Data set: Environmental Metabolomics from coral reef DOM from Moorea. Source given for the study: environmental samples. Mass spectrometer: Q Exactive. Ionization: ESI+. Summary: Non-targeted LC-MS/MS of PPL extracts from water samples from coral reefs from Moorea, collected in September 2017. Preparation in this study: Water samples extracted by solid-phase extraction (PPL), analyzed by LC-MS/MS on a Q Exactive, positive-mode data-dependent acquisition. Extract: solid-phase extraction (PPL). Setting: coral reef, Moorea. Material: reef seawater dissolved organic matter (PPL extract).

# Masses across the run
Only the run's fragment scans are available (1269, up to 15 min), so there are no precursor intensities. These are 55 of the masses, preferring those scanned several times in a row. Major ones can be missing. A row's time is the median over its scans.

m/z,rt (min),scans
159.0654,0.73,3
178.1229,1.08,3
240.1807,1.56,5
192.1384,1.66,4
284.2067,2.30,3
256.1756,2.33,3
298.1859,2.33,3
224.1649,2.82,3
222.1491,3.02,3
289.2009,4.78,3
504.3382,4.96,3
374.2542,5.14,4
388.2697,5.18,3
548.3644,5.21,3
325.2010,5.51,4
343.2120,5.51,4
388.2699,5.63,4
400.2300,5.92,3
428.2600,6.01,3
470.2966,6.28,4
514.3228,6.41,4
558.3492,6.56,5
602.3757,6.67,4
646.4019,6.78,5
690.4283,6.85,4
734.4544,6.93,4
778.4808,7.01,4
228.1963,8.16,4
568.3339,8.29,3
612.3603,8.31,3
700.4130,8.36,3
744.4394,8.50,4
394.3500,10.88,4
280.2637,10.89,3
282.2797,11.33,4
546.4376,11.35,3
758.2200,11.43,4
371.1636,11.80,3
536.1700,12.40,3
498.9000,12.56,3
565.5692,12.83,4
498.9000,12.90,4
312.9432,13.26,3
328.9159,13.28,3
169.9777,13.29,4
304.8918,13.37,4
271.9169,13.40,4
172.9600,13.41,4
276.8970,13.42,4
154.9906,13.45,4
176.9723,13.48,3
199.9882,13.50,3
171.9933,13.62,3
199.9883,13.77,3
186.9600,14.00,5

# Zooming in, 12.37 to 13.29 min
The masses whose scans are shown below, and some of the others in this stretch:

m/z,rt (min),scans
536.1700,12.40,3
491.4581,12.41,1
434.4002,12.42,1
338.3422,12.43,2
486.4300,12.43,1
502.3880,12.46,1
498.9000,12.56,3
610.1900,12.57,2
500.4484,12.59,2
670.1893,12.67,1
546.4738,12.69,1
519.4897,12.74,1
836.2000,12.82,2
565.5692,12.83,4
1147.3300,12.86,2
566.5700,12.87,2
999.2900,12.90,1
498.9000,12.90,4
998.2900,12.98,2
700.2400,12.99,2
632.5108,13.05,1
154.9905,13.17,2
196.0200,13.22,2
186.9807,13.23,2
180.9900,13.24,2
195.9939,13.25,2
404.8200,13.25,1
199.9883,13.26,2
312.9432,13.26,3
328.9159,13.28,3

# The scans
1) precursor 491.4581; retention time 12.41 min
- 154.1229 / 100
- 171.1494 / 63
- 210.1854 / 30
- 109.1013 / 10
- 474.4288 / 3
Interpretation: Composition C31H59N2O2+; not identified further. Confidence 0.94.
Peak assignments:
  210.1854 C13H24NO+
  171.1494 C9H19N2O+
  154.1229 C9H16NO+
  109.1013 C8H13+

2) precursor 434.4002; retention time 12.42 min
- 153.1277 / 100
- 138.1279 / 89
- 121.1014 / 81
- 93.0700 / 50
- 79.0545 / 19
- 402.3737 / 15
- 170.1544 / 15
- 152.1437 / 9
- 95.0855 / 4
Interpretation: C28H52NO2+; most likely C28H51NO2 as [M+H]+. No structure assigned. Confidence 0.78.
Peak assignments:
  402.3737 C27H48NO+
  170.1544 C10H20NO+
  153.1277 C10H17O+
  152.1437 C10H18N+
  138.1279 C9H16N+
  121.1014 C9H13+
  95.0855 C7H11+
  93.0700 C7H9+
  79.0545 C6H7+

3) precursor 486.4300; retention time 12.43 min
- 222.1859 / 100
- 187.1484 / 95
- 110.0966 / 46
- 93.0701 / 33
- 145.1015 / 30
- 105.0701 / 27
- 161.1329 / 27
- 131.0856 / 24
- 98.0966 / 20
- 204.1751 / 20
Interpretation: Composition C32H56NO2+; not identified further. Confidence 0.98.
Peak assignments:
  222.1859 C14H24NO+
  204.1751 C14H22N+
  187.1484 C14H19+
  161.1329 C12H17+
  145.1015 C11H13+
  131.0856 C10H11+
  110.0966 C7H12N+
  105.0701 C8H9+
  98.0966 C6H12N+
  93.0701 C7H9+

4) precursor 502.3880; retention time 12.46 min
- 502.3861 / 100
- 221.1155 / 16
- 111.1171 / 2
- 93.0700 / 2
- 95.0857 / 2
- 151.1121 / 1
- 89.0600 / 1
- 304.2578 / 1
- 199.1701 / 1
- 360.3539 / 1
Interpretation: Tentative composition C29H53NNaO4+. This ion alone may not settle the call. Confidence 0.80.
Peak assignments:
  502.3861 C29H53NNaO4+ precursor
  221.1155 C11H18NaO3+
  199.1701 C12H23O2+
  151.1121 C10H15O+
  111.1171 C8H15+
  95.0857 C7H11+
  93.0700 C7H9+

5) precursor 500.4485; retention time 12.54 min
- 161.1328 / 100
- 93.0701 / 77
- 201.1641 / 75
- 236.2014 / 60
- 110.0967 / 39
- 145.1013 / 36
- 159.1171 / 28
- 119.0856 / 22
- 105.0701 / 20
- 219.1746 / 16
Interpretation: Composition C33H58NO2+; not identified further. Confidence 0.91.
Peak assignments:
  236.2014 C15H26NO+
  219.1746 C15H23O+
  201.1641 C15H21+
  161.1328 C12H17+
  159.1171 C12H15+
  145.1013 C11H13+
  119.0856 C9H11+
  110.0967 C7H12N+
  105.0701 C8H9+
  93.0701 C7H9+

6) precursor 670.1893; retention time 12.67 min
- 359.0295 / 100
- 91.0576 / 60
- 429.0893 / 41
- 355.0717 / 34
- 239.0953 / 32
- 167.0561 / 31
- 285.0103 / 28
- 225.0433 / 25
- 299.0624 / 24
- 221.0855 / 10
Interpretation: Likely siloxane background ion. Confidence 0.95.

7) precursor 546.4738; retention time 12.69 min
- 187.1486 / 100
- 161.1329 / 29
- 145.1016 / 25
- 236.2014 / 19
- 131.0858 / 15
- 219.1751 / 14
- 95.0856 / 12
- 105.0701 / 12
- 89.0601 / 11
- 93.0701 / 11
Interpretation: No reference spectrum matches. Formula candidates: C31H64NO6+ 0.88. If right, neutral C31H60O6, [M+NH4]+. Under C31H64NO6+: assigned product ions: 236.2014 C15H26NO+, 219.1751 C15H23O+, 187.1486 C14H19+, 161.1329 C12H17+, 145.1016 C11H13+, 131.0858 C10H11+, 105.0701 C8H9+, 95.0856 C7H11+, 93.0701 C7H9+.

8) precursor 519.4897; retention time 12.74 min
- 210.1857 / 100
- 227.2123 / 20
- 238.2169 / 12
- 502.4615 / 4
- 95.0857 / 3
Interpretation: Composition C33H63N2O2+; not identified further. Confidence 0.97.
Peak assignments:
  502.4615 C33H60NO2+
  238.2169 C15H28NO+
  227.2123 C13H27N2O+
  210.1857 C13H24NO+

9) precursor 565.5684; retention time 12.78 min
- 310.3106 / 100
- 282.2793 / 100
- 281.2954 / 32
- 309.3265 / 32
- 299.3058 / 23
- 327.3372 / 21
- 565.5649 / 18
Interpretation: [M+H]+ of C36H72N2O2; probably N-[2-(hexadecanoylamino)ethyl]octadecanamide, CCCCCCCCCCCCCCCCCC(=O)NCCNC(=O)CCCCCCCCCCCCCCC or a near isomer. Confidence 0.73. Likely class: Fatty Acyls.
Peak assignments:
  565.5649 C36H73N2O2+ precursor
  327.3372 C20H43N2O+
  310.3106 C20H40NO+
  309.3265 C20H41N2+
  299.3058 C18H39N2O+
  282.2793 C18H36NO+
  281.2954 C18H37N2+

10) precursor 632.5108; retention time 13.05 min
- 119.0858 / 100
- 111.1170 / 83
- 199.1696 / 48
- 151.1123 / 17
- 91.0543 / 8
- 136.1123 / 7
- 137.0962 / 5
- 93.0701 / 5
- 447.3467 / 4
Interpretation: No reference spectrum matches. Formula candidates: C35H70NO8+ 0.72. Under C35H70NO8+: assigned ions: 199.1696 C12H23O2+, 151.1123 C10H15O+, 137.0962 C9H13O+, 119.0858 C9H11+, 111.1170 C8H15+, 93.0701 C7H9+, 91.0543 C7H7+.

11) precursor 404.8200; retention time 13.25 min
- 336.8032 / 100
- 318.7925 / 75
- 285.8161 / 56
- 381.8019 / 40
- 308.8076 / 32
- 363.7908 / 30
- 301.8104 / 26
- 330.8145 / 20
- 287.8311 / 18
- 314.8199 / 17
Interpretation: Likely inorganic or metal-containing ion. Confidence 0.80.

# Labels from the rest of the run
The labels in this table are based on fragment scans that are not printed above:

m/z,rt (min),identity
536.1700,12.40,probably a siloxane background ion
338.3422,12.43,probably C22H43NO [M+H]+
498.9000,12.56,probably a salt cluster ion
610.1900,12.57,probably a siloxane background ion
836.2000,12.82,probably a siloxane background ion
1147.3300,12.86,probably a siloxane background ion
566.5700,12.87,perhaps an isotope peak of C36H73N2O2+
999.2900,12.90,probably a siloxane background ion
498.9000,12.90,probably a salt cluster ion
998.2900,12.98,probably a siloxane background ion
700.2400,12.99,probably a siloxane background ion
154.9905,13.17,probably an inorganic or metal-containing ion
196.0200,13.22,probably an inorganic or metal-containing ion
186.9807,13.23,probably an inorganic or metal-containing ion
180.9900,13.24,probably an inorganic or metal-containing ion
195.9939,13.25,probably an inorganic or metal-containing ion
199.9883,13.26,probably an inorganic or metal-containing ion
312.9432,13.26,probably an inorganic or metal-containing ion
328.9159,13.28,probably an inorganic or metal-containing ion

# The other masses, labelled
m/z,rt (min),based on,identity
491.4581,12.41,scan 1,C31H59N2O2+
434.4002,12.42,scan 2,probably C28H51NO2 [M+H]+
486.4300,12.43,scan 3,C32H56NO2+
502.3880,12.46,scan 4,tentatively C29H53NNaO4+
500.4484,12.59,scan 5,C33H58NO2+
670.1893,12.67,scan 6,probably a siloxane background ion
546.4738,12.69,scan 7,not assigned
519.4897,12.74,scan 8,C33H63N2O2+
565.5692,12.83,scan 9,"likely N-[2-(hexadecanoylamino)ethyl]octadecanamide or an isomer, C36H72N2O2 [M+H]+, usually a lab contaminant"
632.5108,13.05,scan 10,not assigned
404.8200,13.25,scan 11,probably an inorganic or metal-containing ion